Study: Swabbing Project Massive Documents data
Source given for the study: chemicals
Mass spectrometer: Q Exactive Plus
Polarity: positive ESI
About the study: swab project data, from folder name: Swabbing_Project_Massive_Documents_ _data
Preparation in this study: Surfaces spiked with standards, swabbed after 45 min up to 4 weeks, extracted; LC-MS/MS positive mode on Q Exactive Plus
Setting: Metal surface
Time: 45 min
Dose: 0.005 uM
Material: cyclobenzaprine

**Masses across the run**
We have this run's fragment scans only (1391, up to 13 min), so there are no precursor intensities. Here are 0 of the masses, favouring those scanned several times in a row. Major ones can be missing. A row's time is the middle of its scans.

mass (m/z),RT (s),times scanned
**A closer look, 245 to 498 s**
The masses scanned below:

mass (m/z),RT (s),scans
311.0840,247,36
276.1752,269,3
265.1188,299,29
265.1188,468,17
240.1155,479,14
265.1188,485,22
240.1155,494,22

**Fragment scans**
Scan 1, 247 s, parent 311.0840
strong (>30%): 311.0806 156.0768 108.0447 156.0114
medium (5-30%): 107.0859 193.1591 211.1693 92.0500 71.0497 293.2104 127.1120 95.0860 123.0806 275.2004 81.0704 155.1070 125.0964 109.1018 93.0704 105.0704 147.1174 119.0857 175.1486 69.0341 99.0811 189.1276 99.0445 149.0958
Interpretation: Sulfadimethoxine, COc1cc(NS(=O)(=O)c2ccc(N)cc2)nc(OC)n1 or a close isomer (C12H14N4O4S, [M+H]+). Confidence 0.94. Class: Benzene and substituted derivatives.
Peak assignments:
311.0806 = precursor
189.1276 = C11H15N3+•
156.0768 = C6H10N3O2+ loss of C6H5NO2S
156.0114 = C6H6NO2S+ loss of C6H9N3O2
155.1070 = C9H15O2+ loss of C3N4O2S
149.0958 = C10H13O+ loss of C2H2N4O3S
125.0964 = C8H13O+ loss of C4H2N4O3S
123.0806 = C8H11O+ loss of C4H4N4O3S
119.0857 = C9H11+ loss of C3H4N4O4S
109.1018 = C8H13+
108.0447 = C6H6NO+
107.0859 = C8H11+
105.0704 = C8H9+
99.0811 = C6H11O+
99.0445 = C5H7O2+
95.0860 = C7H11+
93.0704 = C7H9+
92.0500 = C6H6N+
81.0704 = C6H9+
71.0497 = C4H7O+
69.0341 = C4H5O+
Chance of each structure for C12H14N4O4S [M+H]+:
Sulfadimethoxine, COc1cc(NS(=O)(=O)c2ccc(N)cc2)nc(OC)n1 0.43
Sulfadoxine, COc1ncnc(NS(=O)(=O)c2ccc(N)cc2)c1OC 0.09
sulphamoprine, COc1cc(OC)nc(NS(=O)(=O)c2ccc(N)cc2)n1 0.07
something else 0.41

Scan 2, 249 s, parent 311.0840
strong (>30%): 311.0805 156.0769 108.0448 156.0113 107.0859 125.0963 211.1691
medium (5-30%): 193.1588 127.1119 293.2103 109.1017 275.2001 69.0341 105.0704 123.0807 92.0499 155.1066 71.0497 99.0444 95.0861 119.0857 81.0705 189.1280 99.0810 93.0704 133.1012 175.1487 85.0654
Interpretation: Sulfadimethoxine, COc1cc(NS(=O)(=O)c2ccc(N)cc2)nc(OC)n1 or a close isomer (C12H14N4O4S, [M+H]+). Confidence 0.95.
Peak assignments:
311.0805 = precursor
156.0769 = C6H10N3O2+ loss of C6H5NO2S
156.0113 = C6H6NO2S+ loss of C6H9N3O2
155.1066 = C9H15O2+ loss of C3N4O2S
133.1012 = C10H13+ loss of C2H2N4O4S
125.0963 = C8H13O+ loss of C4H2N4O3S
123.0807 = C8H11O+ loss of C4H4N4O3S
119.0857 = C9H11+ loss of C3H4N4O4S
109.1017 = C8H13+
108.0448 = C6H6NO+
107.0859 = C8H11+
105.0704 = C8H9+
99.0810 = C6H11O+
99.0444 = C5H7O2+
95.0861 = C7H11+
93.0704 = C7H9+
92.0499 = C6H6N+
85.0654 = C5H9O+
81.0705 = C6H9+
71.0497 = C4H7O+
69.0341 = C4H5O+
Chance of each structure for C12H14N4O4S [M+H]+:
Sulfadimethoxine, COc1cc(NS(=O)(=O)c2ccc(N)cc2)nc(OC)n1 0.43
Sulfadoxine, COc1ncnc(NS(=O)(=O)c2ccc(N)cc2)c1OC 0.09
sulphamoprine, COc1cc(OC)nc(NS(=O)(=O)c2ccc(N)cc2)n1 0.07
something else 0.41

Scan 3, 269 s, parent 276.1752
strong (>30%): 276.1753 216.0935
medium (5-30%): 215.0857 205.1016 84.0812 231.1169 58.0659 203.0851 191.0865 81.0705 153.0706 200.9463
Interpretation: Putatively cyclobenzaprine (C20H21N, [M+H]+): CN(C)CCC=C1c2ccccc2C=Cc2ccccc21. Compound class: Dibenzocycloheptenes.
Peak assignments:
276.1753 = precursor
231.1169 = C18H15+ loss of C2H7N
216.0935 = C17H12+•
205.1016 = C16H13+ loss of C4H9N
203.0851 = C16H11+ loss of C4H11N
191.0865 = C15H11+ loss of C5H11N
153.0706 = C12H9+ loss of C8H13N
84.0812 = C5H10N+ loss of C15H12
58.0659 = C3H8N+ dimethyliminium

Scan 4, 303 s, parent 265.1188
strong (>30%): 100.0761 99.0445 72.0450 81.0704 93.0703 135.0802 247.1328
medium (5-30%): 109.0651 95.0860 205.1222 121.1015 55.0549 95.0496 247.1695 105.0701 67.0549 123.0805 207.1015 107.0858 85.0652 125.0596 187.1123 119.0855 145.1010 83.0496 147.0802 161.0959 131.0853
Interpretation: Ion C13H17N2O4+, likely [M+H]+ of C13H16N2O4; structure open. Confidence 0.92.
Peak assignments:
207.1015 = C12H15O3+ loss of CH2N2O
161.0959 = C11H13O+ loss of C2H4N2O3
147.0802 = C10H11O+ loss of C3H6N2O3
145.1010 = C11H13+ loss of C2H4N2O4
131.0853 = C10H11+ loss of C3H6N2O4
125.0596 = C7H9O2+ loss of C6H8N2O2
123.0805 = C8H11O+ loss of C5H6N2O3
121.1015 = C9H13+ loss of C4H4N2O4
119.0855 = C9H11+ loss of C4H6N2O4
109.0651 = C7H9O+ loss of C6H8N2O3
107.0858 = C8H11+ loss of C5H6N2O4
105.0701 = C8H9+ loss of C5H8N2O4
100.0761 = C5H10NO+ loss of C8H7NO3
99.0445 = C5H7O2+ loss of C8H10N2O2
95.0860 = C7H11+ loss of C6H6N2O4
95.0496 = C6H7O+ loss of C7H10N2O3
93.0703 = C7H9+ loss of C6H8N2O4
85.0652 = C5H9O+ loss of C8H8N2O3
83.0496 = C5H7O+ loss of C8H10N2O3
81.0704 = C6H9+ loss of C7H8N2O4
72.0450 = C3H6NO+ loss of C10H11NO3
67.0549 = C5H7+ loss of C8H10N2O4
55.0549 = C4H7+

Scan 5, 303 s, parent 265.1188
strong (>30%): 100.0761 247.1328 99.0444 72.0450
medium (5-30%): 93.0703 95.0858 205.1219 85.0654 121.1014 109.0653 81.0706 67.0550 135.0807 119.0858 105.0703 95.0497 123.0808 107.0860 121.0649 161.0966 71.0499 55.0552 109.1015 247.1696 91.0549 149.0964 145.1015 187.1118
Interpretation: Ion C13H17N2O4+, likely [M+H]+ of C13H16N2O4; structure open. Confidence 0.94.
Peak assignments:
161.0966 = C11H13O+ loss of C2H4N2O3
149.0964 = C10H13O+ loss of C3H4N2O3
145.1015 = C11H13+ loss of C2H4N2O4
123.0808 = C8H11O+ loss of C5H6N2O3
121.1014 = C9H13+ loss of C4H4N2O4
121.0649 = C8H9O+ loss of C5H8N2O3
119.0858 = C9H11+ loss of C4H6N2O4
109.1015 = C8H13+ loss of C5H4N2O4
109.0653 = C7H9O+ loss of C6H8N2O3
107.0860 = C8H11+ loss of C5H6N2O4
105.0703 = C8H9+ loss of C5H8N2O4
100.0761 = C5H10NO+ loss of C8H7NO3
99.0444 = C5H7O2+ loss of C8H10N2O2
95.0858 = C7H11+ loss of C6H6N2O4
95.0497 = C6H7O+ loss of C7H10N2O3
93.0703 = C7H9+ loss of C6H8N2O4
91.0549 = C7H7+ loss of C6H10N2O4
85.0654 = C5H9O+ loss of C8H8N2O3
81.0706 = C6H9+ loss of C7H8N2O4
72.0450 = C3H6NO+ loss of C10H11NO3
71.0499 = C4H7O+ loss of C9H10N2O3
67.0550 = C5H7+ loss of C8H10N2O4
55.0552 = C4H7+

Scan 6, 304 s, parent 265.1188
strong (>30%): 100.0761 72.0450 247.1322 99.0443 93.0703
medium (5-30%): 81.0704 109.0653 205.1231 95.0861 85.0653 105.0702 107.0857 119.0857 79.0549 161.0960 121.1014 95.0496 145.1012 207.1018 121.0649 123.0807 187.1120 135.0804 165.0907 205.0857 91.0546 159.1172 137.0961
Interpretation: Ion C13H17N2O4+, likely [M+H]+ of C13H16N2O4; structure open. Confidence 0.93.
Peak assignments:
207.1018 = C12H15O3+ loss of CH2N2O
205.0857 = C12H13O3+ loss of CH4N2O
165.0907 = C10H13O2+ loss of C3H4N2O2
161.0960 = C11H13O+ loss of C2H4N2O3
159.1172 = C12H15+ loss of CH2N2O4
145.1012 = C11H13+ loss of C2H4N2O4
137.0961 = C9H13O+ loss of C4H4N2O3
123.0807 = C8H11O+ loss of C5H6N2O3
121.1014 = C9H13+ loss of C4H4N2O4
121.0649 = C8H9O+ loss of C5H8N2O3
119.0857 = C9H11+ loss of C4H6N2O4
109.0653 = C7H9O+ loss of C6H8N2O3
107.0857 = C8H11+ loss of C5H6N2O4
105.0702 = C8H9+ loss of C5H8N2O4
100.0761 = C5H10NO+ loss of C8H7NO3
99.0443 = C5H7O2+ loss of C8H10N2O2
95.0861 = C7H11+ loss of C6H6N2O4
95.0496 = C6H7O+ loss of C7H10N2O3
93.0703 = C7H9+ loss of C6H8N2O4
91.0546 = C7H7+ loss of C6H10N2O4
85.0653 = C5H9O+ loss of C8H8N2O3
81.0704 = C6H9+ loss of C7H8N2O4
79.0549 = C6H7+ loss of C7H10N2O4
72.0450 = C3H6NO+ loss of C10H11NO3

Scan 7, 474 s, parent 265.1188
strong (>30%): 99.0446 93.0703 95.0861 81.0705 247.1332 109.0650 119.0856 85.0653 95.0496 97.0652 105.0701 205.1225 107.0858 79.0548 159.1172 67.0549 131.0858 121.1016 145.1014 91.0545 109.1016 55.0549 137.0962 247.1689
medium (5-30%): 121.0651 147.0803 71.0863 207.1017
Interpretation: Likely Phenylacetylglutamine, NC(=O)CCC(NC(=O)Cc1ccccc1)C(=O)O (C13H16N2O4, [M+H]+). Confidence 0.73. Class: Carboxylic acids and derivatives. A better scan would help confirm this.
Peak assignments:
207.1017 = C12H15O3+ loss of CH2N2O
159.1172 = C12H15+ loss of CH2N2O4
147.0803 = C10H11O+ loss of C3H6N2O3
145.1014 = C11H13+ loss of C2H4N2O4
137.0962 = C9H13O+ loss of C4H4N2O3
131.0858 = C10H11+ loss of C3H6N2O4
121.1016 = C9H13+ loss of C4H4N2O4
121.0651 = C8H9O+ loss of C5H8N2O3
119.0856 = C9H11+ loss of C4H6N2O4
109.1016 = C8H13+ loss of C5H4N2O4
109.0650 = C7H9O+ loss of C6H8N2O3
107.0858 = C8H11+ loss of C5H6N2O4
105.0701 = C8H9+ loss of C5H8N2O4
99.0446 = C5H7O2+ loss of C8H10N2O2
97.0652 = C6H9O+ loss of C7H8N2O3
95.0861 = C7H11+ loss of C6H6N2O4
95.0496 = C6H7O+ loss of C7H10N2O3
93.0703 = C7H9+ loss of C6H8N2O4
91.0545 = C7H7+ benzyl/tropylium
85.0653 = C5H9O+ loss of C8H8N2O3
81.0705 = C6H9+ loss of C7H8N2O4
79.0548 = C6H7+ loss of C7H10N2O4
71.0863 = C5H11+ loss of C8H6N2O4
67.0549 = C5H7+ loss of C8H10N2O4
55.0549 = C4H7+
Chance of each structure for C13H16N2O4 [M+H]+:
Phenylacetylglutamine, NC(=O)CCC(NC(=O)Cc1ccccc1)C(=O)O 0.73
something else 0.27

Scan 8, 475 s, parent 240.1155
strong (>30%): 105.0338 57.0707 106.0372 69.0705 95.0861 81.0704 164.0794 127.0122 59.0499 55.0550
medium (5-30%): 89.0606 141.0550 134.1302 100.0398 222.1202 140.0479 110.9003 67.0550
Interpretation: Tentative composition C13H19ClNO+. Confidence 0.61.
Peak assignments:
105.0338 = C7H5O+ loss of C6H14ClN
95.0861 = C7H11+ loss of C6H8ClNO
81.0704 = C6H9+ loss of C7H10ClNO
69.0705 = C5H9+ loss of C8H10ClNO
67.0550 = C5H7+ loss of C8H12ClNO
59.0499 = C3H7O+ loss of C10H12ClN
57.0707 = C4H9+ loss of C9H10ClNO
55.0550 = C4H7+ loss of C9H12ClNO

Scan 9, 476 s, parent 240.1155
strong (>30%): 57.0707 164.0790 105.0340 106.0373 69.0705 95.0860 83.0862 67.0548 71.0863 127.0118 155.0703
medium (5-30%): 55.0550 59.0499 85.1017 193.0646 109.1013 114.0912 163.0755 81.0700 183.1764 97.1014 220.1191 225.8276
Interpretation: Tentative composition C13H19ClNO+. This spectrum alone may not be enough to confirm it. Confidence 0.60.
Peak assignments:
193.0646 = C11H12ClN+•
114.0912 = C6H12NO+ loss of C7H7Cl
109.1013 = C8H13+ loss of C5H6ClNO
105.0340 = C7H5O+ loss of C6H14ClN
97.1014 = C7H13+ loss of C6H6ClNO
95.0860 = C7H11+ loss of C6H8ClNO
85.1017 = C6H13+ loss of C7H6ClNO
83.0862 = C6H11+ loss of C7H8ClNO
81.0700 = C6H9+ loss of C7H10ClNO
71.0863 = C5H11+ loss of C8H8ClNO
69.0705 = C5H9+ loss of C8H10ClNO
67.0548 = C5H7+ loss of C8H12ClNO
59.0499 = C3H7O+ loss of C10H12ClN
57.0707 = C4H9+ loss of C9H10ClNO
55.0550 = C4H7+ loss of C9H12ClNO

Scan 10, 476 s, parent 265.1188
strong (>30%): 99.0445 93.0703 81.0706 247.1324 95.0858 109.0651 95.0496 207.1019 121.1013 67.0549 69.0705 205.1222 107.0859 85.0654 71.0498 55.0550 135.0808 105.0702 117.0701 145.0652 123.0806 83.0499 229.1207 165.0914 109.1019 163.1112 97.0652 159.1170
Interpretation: Likely Phenylacetylglutamine, NC(=O)CCC(NC(=O)Cc1ccccc1)C(=O)O (C13H16N2O4, [M+H]+). Confidence 0.73. Class: Carboxylic acids and derivatives. A better scan would help confirm this.
Peak assignments:
207.1019 = C12H15O3+ loss of CH2N2O
165.0914 = C10H13O2+ loss of C3H4N2O2
163.1112 = C11H15O+ loss of C2H2N2O3
159.1170 = C12H15+ loss of CH2N2O4
145.0652 = C10H9O+ loss of C3H8N2O3
123.0806 = C8H11O+ loss of C5H6N2O3
121.1013 = C9H13+ loss of C4H4N2O4
117.0701 = C9H9+ loss of C4H8N2O4
109.1019 = C8H13+ loss of C5H4N2O4
109.0651 = C7H9O+ loss of C6H8N2O3
107.0859 = C8H11+ loss of C5H6N2O4
105.0702 = C8H9+ loss of C5H8N2O4
99.0445 = C5H7O2+ loss of C8H10N2O2
97.0652 = C6H9O+ loss of C7H8N2O3
95.0858 = C7H11+ loss of C6H6N2O4
95.0496 = C6H7O+ loss of C7H10N2O3
93.0703 = C7H9+ loss of C6H8N2O4
85.0654 = C5H9O+ loss of C8H8N2O3
83.0499 = C5H7O+ loss of C8H10N2O3
81.0706 = C6H9+ loss of C7H8N2O4
71.0498 = C4H7O+ loss of C9H10N2O3
69.0705 = C5H9+ loss of C8H8N2O4
67.0549 = C5H7+ loss of C8H10N2O4
55.0550 = C4H7+
Chance of each structure for C13H16N2O4 [M+H]+:
Phenylacetylglutamine, NC(=O)CCC(NC(=O)Cc1ccccc1)C(=O)O 0.73
something else 0.27

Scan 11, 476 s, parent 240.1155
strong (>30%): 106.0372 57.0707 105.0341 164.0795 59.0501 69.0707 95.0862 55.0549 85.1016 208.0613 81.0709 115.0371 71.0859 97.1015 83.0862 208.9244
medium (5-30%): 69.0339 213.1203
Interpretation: Tentative composition C13H19ClNO+. This spectrum alone may not be enough to confirm it. Confidence 0.56.
Peak assignments:
105.0341 = C7H5O+ loss of C6H14ClN
97.1015 = C7H13+ loss of C6H6ClNO
95.0862 = C7H11+ loss of C6H8ClNO
85.1016 = C6H13+ loss of C7H6ClNO
83.0862 = C6H11+ loss of C7H8ClNO
81.0709 = C6H9+ loss of C7H10ClNO
71.0859 = C5H11+ loss of C8H8ClNO
69.0707 = C5H9+ loss of C8H10ClNO
69.0339 = C4H5O+ loss of C9H14ClN
59.0501 = C3H7O+ loss of C10H12ClN
57.0707 = C4H9+ loss of C9H10ClNO
55.0549 = C4H7+ loss of C9H12ClNO

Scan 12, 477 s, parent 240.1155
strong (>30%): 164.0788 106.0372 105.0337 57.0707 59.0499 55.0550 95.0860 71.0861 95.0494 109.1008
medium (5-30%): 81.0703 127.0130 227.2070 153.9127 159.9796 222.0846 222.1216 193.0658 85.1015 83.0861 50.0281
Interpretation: Tentative composition C13H19ClNO+. This spectrum alone may not be enough to confirm it. Confidence 0.57.
Peak assignments:
193.0658 = C11H12ClN+•
109.1008 = C8H13+ loss of C5H6ClNO
105.0337 = C7H5O+ loss of C6H14ClN
95.0860 = C7H11+ loss of C6H8ClNO
95.0494 = C6H7O+ loss of C7H12ClN
85.1015 = C6H13+ loss of C7H6ClNO
83.0861 = C6H11+ loss of C7H8ClNO
81.0703 = C6H9+ loss of C7H10ClNO
71.0861 = C5H11+ loss of C8H8ClNO
59.0499 = C3H7O+ loss of C10H12ClN
57.0707 = C4H9+ loss of C9H10ClNO
55.0550 = C4H7+ loss of C9H12ClNO

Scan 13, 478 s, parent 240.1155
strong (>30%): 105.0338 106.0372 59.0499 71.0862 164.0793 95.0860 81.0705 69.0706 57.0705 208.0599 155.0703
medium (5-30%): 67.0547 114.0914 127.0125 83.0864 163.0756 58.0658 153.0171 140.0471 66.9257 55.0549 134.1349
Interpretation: Tentative composition C13H19ClNO+. This spectrum alone may not be enough to confirm it. Confidence 0.60.
Peak assignments:
114.0914 = C6H12NO+ loss of C7H7Cl
105.0338 = C7H5O+ loss of C6H14ClN
95.0860 = C7H11+ loss of C6H8ClNO
83.0864 = C6H11+ loss of C7H8ClNO
81.0705 = C6H9+ loss of C7H10ClNO
71.0862 = C5H11+ loss of C8H8ClNO
69.0706 = C5H9+ loss of C8H10ClNO
67.0547 = C5H7+ loss of C8H12ClNO
59.0499 = C3H7O+ loss of C10H12ClN
58.0658 = C3H8N+ loss of C10H11ClO
57.0705 = C4H9+ loss of C9H10ClNO
55.0549 = C4H7+ loss of C9H12ClNO

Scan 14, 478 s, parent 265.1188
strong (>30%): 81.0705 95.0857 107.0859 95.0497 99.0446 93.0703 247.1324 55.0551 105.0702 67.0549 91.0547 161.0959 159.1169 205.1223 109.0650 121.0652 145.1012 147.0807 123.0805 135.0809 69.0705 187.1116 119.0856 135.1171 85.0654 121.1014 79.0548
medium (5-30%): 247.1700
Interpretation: Likely Phenylacetylglutamine, NC(=O)CCC(NC(=O)Cc1ccccc1)C(=O)O (C13H16N2O4, [M+H]+). Confidence 0.73. Class: Carboxylic acids and derivatives. A better scan would help confirm this.
Peak assignments:
161.0959 = C11H13O+ loss of C2H4N2O3
159.1169 = C12H15+ loss of CH2N2O4
147.0807 = C10H11O+ loss of C3H6N2O3
145.1012 = C11H13+ loss of C2H4N2O4
135.1171 = C10H15+ loss of C3H2N2O4
123.0805 = C8H11O+ loss of C5H6N2O3
121.1014 = C9H13+ loss of C4H4N2O4
121.0652 = C8H9O+ loss of C5H8N2O3
119.0856 = C9H11+ loss of C4H6N2O4
109.0650 = C7H9O+ loss of C6H8N2O3
107.0859 = C8H11+ loss of C5H6N2O4
105.0702 = C8H9+ loss of C5H8N2O4
99.0446 = C5H7O2+ loss of C8H10N2O2
95.0857 = C7H11+ loss of C6H6N2O4
95.0497 = C6H7O+ loss of C7H10N2O3
93.0703 = C7H9+ loss of C6H8N2O4
91.0547 = C7H7+ benzyl/tropylium
85.0654 = C5H9O+ loss of C8H8N2O3
81.0705 = C6H9+ loss of C7H8N2O4
79.0548 = C6H7+ loss of C7H10N2O4
69.0705 = C5H9+ loss of C8H8N2O4
67.0549 = C5H7+ loss of C8H10N2O4
55.0551 = C4H7+
Chance of each structure for C13H16N2O4 [M+H]+:
Phenylacetylglutamine, NC(=O)CCC(NC(=O)Cc1ccccc1)C(=O)O 0.73
something else 0.27

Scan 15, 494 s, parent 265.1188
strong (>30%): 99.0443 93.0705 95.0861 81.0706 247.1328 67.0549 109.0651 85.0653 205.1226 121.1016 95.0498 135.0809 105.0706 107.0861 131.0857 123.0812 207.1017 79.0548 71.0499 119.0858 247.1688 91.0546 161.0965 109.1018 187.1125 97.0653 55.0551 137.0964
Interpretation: Likely Phenylacetylglutamine, NC(=O)CCC(NC(=O)Cc1ccccc1)C(=O)O (C13H16N2O4, [M+H]+). Confidence 0.75. Class: Carboxylic acids and derivatives. A better scan would help confirm this.
Peak assignments:
207.1017 = C12H15O3+ loss of CH2N2O
161.0965 = C11H13O+ loss of C2H4N2O3
137.0964 = C9H13O+ loss of C4H4N2O3
131.0857 = C10H11+ loss of C3H6N2O4
123.0812 = C8H11O+ loss of C5H6N2O3
121.1016 = C9H13+ loss of C4H4N2O4
119.0858 = C9H11+ loss of C4H6N2O4
109.1018 = C8H13+ loss of C5H4N2O4
109.0651 = C7H9O+ loss of C6H8N2O3
107.0861 = C8H11+ loss of C5H6N2O4
105.0706 = C8H9+ loss of C5H8N2O4
99.0443 = C5H7O2+ loss of C8H10N2O2
97.0653 = C6H9O+ loss of C7H8N2O3
95.0861 = C7H11+ loss of C6H6N2O4
95.0498 = C6H7O+ loss of C7H10N2O3
93.0705 = C7H9+ loss of C6H8N2O4
91.0546 = C7H7+ benzyl/tropylium
85.0653 = C5H9O+ loss of C8H8N2O3
81.0706 = C6H9+ loss of C7H8N2O4
79.0548 = C6H7+ loss of C7H10N2O4
71.0499 = C4H7O+ loss of C9H10N2O3
67.0549 = C5H7+ loss of C8H10N2O4
55.0551 = C4H7+
Chance of each structure for C13H16N2O4 [M+H]+:
Phenylacetylglutamine, NC(=O)CCC(NC(=O)Cc1ccccc1)C(=O)O 0.75
something else 0.25

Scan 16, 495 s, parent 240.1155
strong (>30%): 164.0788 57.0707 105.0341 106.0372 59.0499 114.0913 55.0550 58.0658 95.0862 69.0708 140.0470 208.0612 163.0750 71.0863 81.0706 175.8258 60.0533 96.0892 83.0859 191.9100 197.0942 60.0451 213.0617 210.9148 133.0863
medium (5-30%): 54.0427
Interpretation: Tentative composition C13H19ClNO+. A better scan would help confirm this. Confidence 0.72.
Peak assignments:
114.0913 = C6H12NO+ loss of C7H7Cl
105.0341 = C7H5O+ loss of C6H14ClN
95.0862 = C7H11+ loss of C6H8ClNO
83.0859 = C6H11+ loss of C7H8ClNO
81.0706 = C6H9+ loss of C7H10ClNO
71.0863 = C5H11+ loss of C8H8ClNO
69.0708 = C5H9+ loss of C8H10ClNO
60.0451 = C2H6NO+ loss of C11H13Cl
59.0499 = C3H7O+ loss of C10H12ClN
58.0658 = C3H8N+ loss of C10H11ClO
57.0707 = C4H9+ loss of C9H10ClNO
55.0550 = C4H7+ loss of C9H12ClNO

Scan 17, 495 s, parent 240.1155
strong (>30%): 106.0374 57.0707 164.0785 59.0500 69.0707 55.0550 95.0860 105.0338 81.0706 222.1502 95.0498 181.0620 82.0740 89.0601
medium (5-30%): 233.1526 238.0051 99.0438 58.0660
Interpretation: Tentative composition C13H19ClNO+. A better scan would help confirm this. Confidence 0.72.
Peak assignments:
105.0338 = C7H5O+ loss of C6H14ClN
95.0860 = C7H11+ loss of C6H8ClNO
95.0498 = C6H7O+ loss of C7H12ClN
81.0706 = C6H9+ loss of C7H10ClNO
69.0707 = C5H9+ loss of C8H10ClNO
59.0500 = C3H7O+ loss of C10H12ClN
58.0660 = C3H8N+ loss of C10H11ClO
57.0707 = C4H9+ loss of C9H10ClNO
55.0550 = C4H7+ loss of C9H12ClNO

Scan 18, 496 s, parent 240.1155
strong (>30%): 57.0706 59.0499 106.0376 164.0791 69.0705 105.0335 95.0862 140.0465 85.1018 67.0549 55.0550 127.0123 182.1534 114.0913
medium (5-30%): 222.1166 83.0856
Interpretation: Tentative composition C13H19ClNO+. A better scan would help confirm this. Confidence 0.72.
Peak assignments:
114.0913 = C6H12NO+ loss of C7H7Cl
105.0335 = C7H5O+ loss of C6H14ClN
95.0862 = C7H11+ loss of C6H8ClNO
85.1018 = C6H13+ loss of C7H6ClNO
83.0856 = C6H11+ loss of C7H8ClNO
69.0705 = C5H9+ loss of C8H10ClNO
67.0549 = C5H7+ loss of C8H12ClNO
59.0499 = C3H7O+ loss of C10H12ClN
57.0706 = C4H9+ loss of C9H10ClNO
55.0550 = C4H7+ loss of C9H12ClNO

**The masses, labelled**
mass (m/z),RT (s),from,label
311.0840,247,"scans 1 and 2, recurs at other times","Sulfadimethoxine or an isomer, C12H14N4O4S [M+H]+, often an added standard (perhaps background, or a peak's tail)"
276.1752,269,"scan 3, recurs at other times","putatively cyclobenzaprine, C20H21N [M+H]+ (perhaps background, or a peak's tail)"
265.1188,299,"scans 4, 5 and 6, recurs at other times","probably C13H16N2O4 [M+H]+ (perhaps background, or a peak's tail)"
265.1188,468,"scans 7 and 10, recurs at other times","likely Phenylacetylglutamine, C13H16N2O4 [M+H]+ (perhaps background, or a peak's tail)"
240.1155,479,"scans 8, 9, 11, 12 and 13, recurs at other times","tentatively C13H19ClNO+ (perhaps background, or a peak's tail)"
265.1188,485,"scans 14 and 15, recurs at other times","likely Phenylacetylglutamine, C13H16N2O4 [M+H]+ (perhaps background, or a peak's tail)"
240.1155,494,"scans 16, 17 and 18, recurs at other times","tentatively C13H19ClNO+ (perhaps background, or a peak's tail)"